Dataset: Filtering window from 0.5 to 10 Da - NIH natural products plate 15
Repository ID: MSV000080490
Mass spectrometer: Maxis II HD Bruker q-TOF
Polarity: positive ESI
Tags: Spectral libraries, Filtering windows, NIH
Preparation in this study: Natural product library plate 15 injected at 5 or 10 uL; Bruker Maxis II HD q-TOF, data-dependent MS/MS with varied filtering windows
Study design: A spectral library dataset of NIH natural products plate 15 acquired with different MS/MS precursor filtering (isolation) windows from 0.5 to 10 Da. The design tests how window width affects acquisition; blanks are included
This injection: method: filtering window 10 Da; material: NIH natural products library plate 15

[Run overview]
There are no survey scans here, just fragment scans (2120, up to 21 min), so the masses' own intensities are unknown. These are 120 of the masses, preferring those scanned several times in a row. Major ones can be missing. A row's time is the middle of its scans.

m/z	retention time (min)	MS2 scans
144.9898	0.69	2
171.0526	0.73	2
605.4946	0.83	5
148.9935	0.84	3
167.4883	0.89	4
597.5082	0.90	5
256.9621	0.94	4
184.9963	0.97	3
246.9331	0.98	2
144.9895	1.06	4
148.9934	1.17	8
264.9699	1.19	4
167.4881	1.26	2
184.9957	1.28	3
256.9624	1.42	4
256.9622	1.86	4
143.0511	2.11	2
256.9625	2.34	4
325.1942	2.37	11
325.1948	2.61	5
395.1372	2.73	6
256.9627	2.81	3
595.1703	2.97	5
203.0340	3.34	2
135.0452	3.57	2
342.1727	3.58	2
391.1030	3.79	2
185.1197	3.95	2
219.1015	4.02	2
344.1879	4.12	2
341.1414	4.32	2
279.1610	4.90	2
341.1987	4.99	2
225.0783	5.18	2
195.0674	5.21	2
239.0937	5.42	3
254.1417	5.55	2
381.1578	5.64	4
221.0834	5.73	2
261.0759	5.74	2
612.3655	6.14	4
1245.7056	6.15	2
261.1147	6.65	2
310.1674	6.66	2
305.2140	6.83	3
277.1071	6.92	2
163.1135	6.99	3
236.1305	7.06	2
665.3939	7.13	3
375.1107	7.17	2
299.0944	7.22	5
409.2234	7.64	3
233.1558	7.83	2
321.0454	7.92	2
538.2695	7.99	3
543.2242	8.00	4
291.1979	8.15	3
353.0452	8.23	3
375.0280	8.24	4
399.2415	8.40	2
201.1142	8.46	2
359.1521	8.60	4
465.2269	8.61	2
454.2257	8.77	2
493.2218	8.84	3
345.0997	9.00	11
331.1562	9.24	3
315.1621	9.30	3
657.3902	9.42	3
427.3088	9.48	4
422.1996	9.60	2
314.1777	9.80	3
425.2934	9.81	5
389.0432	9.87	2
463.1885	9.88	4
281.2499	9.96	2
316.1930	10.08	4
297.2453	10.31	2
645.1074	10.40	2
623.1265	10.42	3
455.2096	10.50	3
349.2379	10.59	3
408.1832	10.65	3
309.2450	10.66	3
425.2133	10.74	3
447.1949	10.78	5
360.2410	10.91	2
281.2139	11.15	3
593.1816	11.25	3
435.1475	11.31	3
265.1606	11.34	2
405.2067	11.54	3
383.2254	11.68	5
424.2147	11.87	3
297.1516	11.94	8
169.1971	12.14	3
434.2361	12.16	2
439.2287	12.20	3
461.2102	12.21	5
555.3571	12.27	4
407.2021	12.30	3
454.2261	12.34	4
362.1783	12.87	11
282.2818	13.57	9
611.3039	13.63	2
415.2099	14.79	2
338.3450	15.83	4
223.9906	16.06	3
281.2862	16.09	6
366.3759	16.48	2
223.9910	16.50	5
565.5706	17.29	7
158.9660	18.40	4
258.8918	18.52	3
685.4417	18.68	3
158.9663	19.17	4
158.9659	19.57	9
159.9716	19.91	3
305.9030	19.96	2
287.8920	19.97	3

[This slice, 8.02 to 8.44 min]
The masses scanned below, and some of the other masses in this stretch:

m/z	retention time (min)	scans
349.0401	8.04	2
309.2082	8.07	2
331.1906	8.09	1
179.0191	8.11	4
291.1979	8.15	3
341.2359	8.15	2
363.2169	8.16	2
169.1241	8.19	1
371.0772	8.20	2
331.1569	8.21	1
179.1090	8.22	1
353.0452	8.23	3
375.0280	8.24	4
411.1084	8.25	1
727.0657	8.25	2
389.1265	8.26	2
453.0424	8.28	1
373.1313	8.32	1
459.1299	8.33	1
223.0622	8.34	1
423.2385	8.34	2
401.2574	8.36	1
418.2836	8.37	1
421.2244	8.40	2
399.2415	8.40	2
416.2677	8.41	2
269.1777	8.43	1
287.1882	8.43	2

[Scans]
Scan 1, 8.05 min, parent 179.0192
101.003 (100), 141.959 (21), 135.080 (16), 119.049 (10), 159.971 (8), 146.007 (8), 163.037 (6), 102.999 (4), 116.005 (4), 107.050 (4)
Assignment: Ion formula probably C4H12NaO2S2+. A better scan would help confirm this.

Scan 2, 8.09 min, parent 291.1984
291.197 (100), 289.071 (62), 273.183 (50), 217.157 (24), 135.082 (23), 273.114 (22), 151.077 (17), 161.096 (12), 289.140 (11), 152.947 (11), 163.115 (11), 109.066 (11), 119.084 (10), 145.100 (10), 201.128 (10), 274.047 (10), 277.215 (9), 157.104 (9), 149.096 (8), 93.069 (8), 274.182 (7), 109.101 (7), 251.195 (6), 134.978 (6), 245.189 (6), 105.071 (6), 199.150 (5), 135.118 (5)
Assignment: Ion formula C18H27O3+; adduct and structure open. A better scan would help confirm this.

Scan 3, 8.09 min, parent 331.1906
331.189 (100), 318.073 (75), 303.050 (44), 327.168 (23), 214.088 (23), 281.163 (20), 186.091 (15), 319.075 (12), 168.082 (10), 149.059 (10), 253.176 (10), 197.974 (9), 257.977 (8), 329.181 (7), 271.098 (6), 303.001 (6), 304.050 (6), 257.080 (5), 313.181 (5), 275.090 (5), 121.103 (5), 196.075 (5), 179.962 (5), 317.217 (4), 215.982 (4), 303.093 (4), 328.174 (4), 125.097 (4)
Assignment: Ion formula C18H28NaO4+; adduct and structure open. This ion alone may not settle the call. Some main peaks are unassigned, so the spectrum may be mixed.

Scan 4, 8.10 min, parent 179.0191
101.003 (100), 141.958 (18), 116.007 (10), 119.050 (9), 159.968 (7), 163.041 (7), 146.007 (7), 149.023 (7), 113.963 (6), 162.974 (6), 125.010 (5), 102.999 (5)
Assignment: Ion formula C4H12NaO2S2+; adduct and structure open. A better scan would help confirm this.

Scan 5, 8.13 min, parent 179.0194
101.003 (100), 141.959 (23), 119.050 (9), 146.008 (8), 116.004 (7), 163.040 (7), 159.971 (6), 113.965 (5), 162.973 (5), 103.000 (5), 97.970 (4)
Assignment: Ion formula C4H12NaO2S2+; adduct and structure open. A better scan would help confirm this.

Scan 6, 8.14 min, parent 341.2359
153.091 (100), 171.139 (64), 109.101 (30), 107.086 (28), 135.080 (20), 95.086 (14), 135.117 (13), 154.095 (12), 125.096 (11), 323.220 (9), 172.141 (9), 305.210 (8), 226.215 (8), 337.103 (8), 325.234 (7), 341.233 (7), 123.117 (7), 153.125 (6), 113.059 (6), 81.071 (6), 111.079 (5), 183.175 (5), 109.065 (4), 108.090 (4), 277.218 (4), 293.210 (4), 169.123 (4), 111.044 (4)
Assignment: Ion formula C19H33O5+; adduct and structure open.

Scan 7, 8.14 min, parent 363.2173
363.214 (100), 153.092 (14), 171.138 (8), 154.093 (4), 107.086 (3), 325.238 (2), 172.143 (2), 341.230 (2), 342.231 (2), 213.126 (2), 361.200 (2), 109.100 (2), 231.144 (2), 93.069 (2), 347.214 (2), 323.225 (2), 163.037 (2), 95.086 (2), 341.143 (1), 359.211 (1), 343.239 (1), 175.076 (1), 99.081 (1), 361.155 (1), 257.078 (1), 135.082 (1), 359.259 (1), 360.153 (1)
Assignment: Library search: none. Formula: undetermined. Fragments with one fitting formula: 107.086 C8H11+, 99.081 C6H11O+, 95.086 C7H11+.

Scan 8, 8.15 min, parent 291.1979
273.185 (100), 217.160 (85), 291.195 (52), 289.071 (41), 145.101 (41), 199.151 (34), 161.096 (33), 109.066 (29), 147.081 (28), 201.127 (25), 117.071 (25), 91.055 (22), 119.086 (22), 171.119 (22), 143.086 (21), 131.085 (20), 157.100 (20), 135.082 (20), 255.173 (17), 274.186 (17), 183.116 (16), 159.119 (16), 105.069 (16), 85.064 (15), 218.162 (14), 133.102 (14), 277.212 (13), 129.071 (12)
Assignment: Ion formula C18H27O3+; adduct and structure open.

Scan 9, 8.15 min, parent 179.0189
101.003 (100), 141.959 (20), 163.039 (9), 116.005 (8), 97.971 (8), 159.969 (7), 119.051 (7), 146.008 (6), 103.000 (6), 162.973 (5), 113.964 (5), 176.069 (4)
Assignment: Ion formula C4H12NaO2S2+; adduct and structure open. A better scan would help confirm this.

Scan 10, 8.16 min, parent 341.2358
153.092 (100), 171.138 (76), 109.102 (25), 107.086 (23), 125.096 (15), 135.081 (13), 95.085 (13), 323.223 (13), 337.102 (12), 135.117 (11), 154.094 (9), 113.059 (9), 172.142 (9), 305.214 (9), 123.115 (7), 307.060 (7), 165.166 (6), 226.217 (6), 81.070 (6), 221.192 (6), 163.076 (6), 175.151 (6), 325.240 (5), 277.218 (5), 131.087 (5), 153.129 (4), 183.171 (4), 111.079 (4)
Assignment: Ion formula C19H33O5+; adduct and structure open.

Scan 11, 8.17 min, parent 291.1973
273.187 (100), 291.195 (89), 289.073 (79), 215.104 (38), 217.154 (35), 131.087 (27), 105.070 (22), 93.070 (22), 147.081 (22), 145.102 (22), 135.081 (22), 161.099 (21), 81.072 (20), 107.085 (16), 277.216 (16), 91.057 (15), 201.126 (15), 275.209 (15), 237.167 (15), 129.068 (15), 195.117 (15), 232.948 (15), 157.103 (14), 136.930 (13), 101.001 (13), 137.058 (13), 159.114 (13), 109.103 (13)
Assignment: Ion formula C18H27O3+; adduct and structure open.

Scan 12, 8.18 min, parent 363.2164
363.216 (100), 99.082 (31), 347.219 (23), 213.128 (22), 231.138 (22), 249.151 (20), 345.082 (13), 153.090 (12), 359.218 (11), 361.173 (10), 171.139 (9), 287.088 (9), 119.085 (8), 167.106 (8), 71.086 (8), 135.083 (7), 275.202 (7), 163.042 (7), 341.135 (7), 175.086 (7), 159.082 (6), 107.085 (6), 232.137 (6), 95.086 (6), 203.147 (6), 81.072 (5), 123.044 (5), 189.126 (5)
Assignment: Ion formula C19H32NaO5+; adduct and structure open. This ion alone may not settle the call.

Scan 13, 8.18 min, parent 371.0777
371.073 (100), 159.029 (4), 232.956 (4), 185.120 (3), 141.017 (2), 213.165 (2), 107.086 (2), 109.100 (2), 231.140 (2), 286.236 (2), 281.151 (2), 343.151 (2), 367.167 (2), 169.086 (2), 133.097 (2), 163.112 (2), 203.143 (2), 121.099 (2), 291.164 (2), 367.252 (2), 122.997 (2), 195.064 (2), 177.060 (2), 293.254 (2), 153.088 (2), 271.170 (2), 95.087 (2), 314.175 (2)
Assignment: Ion formula probably C17H16NaO8+. This ion alone may not settle the call.

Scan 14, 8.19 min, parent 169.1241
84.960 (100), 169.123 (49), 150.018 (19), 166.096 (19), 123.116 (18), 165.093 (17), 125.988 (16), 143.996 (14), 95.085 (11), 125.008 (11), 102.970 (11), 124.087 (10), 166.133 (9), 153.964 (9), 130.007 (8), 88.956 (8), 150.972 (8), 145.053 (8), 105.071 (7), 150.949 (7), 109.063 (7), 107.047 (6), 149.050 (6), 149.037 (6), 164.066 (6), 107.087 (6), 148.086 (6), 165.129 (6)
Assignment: Ion formula probably C10H17O2+. Some main peaks are unassigned, so the spectrum may be mixed.

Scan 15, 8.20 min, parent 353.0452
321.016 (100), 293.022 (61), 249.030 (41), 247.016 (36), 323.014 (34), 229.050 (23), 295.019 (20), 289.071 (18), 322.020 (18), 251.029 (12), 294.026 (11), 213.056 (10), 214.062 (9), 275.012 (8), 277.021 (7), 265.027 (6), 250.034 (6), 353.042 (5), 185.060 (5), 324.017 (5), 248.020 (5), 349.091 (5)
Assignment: Ion C16H14ClO7+, likely [M+H]+ of C16H13ClO7; structure open.
Candidates for C16H13ClO7 [M+H]+, with the chance of each: 18% Chloromonilinic acid B, COC(=O)Cc1c(C(Cl)=CC(=O)O)oc2cc(C)cc(O)c2c1=O; 82% other

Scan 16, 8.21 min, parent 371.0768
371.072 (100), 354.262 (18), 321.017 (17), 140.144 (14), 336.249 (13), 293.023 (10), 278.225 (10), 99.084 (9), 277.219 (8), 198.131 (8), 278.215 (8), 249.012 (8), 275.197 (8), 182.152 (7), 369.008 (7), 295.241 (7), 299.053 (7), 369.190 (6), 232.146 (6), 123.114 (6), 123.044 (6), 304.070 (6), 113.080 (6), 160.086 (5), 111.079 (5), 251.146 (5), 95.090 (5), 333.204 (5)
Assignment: Ion formula probably C17H16NaO8+. This ion alone may not settle the call.

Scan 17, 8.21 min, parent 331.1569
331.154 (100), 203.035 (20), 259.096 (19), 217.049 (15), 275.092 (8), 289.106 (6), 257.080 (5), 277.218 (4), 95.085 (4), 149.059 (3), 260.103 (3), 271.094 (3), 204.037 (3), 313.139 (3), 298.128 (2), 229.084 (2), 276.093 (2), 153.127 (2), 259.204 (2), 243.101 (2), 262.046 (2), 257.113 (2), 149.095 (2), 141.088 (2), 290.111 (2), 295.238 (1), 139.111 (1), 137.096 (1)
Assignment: Ion C19H23O5+, likely [M+H]+ of C19H22O5; structure open.

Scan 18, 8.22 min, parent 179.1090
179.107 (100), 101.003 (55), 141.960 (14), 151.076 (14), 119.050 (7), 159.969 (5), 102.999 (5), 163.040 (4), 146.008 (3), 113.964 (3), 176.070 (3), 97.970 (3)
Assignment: Ion formula probably C11H15O2+. A better scan would help confirm this.

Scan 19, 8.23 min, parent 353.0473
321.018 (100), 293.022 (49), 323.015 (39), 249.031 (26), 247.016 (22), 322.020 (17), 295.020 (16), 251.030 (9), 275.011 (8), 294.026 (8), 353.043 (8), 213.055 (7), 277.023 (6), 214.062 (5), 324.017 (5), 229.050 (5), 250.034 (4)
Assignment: Ion C16H14ClO7+, likely [M+H]+ of C16H13ClO7; structure open.
Candidates for C16H13ClO7 [M+H]+, with the chance of each: 18% Chloromonilinic acid B, COC(=O)Cc1c(C(Cl)=CC(=O)O)oc2cc(C)cc(O)c2c1=O; 82% other

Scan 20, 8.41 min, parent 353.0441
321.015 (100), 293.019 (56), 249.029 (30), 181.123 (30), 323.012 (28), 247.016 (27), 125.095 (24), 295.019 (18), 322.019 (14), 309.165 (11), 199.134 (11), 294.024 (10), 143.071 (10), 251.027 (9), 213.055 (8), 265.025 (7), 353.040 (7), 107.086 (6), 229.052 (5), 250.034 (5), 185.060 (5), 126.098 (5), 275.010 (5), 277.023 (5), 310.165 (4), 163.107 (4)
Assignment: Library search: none. Formula candidates: C12H14N2NaO7S+, score 0.10. Precursor loses CH4O to 321.015. Fragments with one fitting formula: 143.071 C7H11O3+, 107.086 C8H11+.

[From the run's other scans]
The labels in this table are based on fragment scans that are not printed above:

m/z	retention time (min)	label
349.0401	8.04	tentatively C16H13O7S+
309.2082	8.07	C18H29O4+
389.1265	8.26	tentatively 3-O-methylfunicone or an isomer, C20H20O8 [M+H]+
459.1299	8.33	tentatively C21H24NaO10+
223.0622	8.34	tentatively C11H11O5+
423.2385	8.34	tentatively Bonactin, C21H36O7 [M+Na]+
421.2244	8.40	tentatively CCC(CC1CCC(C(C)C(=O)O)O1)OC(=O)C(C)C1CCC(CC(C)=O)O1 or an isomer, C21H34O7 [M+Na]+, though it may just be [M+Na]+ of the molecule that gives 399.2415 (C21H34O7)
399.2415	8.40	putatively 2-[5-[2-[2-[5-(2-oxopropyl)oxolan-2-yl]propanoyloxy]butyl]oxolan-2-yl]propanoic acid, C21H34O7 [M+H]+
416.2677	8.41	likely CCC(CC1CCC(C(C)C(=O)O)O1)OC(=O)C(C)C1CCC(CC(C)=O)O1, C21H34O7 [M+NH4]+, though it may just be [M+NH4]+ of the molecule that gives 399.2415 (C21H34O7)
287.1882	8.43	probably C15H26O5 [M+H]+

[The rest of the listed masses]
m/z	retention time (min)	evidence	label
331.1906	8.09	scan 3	probably C18H28NaO4+ (the spectrum may be mixed)
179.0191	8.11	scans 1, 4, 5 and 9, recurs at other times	tentatively C4H12NaO2S2+ (perhaps background, or a peak's tail)
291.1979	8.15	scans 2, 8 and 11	probably C18H27O3+
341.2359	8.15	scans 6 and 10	C19H33O5+
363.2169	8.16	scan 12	probably C19H32NaO5+
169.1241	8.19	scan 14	tentatively C10H17O2+ (the spectrum may be mixed)
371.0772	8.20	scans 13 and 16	tentatively C17H16NaO8+
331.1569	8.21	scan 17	probably C19H22O5 [M+H]+
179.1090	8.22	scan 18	tentatively C11H15O2+
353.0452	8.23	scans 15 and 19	probably C16H13ClO7 [M+H]+
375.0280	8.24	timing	probably [M+Na]+ of the molecule that gives 353.0452 (C16H13ClO7)
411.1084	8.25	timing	probably [M+Na]+ of the molecule that gives 389.1265 (tentatively 3-O-methylfunicone or an isomer)
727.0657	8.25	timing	probably [2M+Na]+ of the molecule that gives 353.0452 (C16H13ClO7)
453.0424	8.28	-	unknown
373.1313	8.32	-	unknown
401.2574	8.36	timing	probably [M+H]+ of the molecule that gives 423.2385 (tentatively Bonactin)
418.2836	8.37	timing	probably [M+NH4]+ of the molecule that gives 423.2385 (tentatively Bonactin)
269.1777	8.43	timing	probably [M+H-H2O]+ of the molecule that gives 287.1882 (C15H26O5)

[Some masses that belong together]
- At 8.23 min, 3 masses probably come from one molecule, C16H13ClO7: 353.0452 [M+H]+, 375.0280 [M+Na]+ and 727.0657 [2M+Na]+.
- At 8.26 min, 2 masses probably come from one molecule, tentatively 3-O-methylfunicone or an isomer (C20H20O8): 389.1265 [M+H]+ and 411.1084 [M+Na]+.
- At 8.34 min, 3 masses probably come from one molecule, tentatively Bonactin (C21H36O7): 423.2385 [M+Na]+, 401.2574 [M+H]+ and 418.2836 [M+NH4]+.
- At 8.43 min, 2 masses probably come from one molecule, C15H26O5: 287.1882 [M+H]+ and 269.1777 [M+H-H2O]+.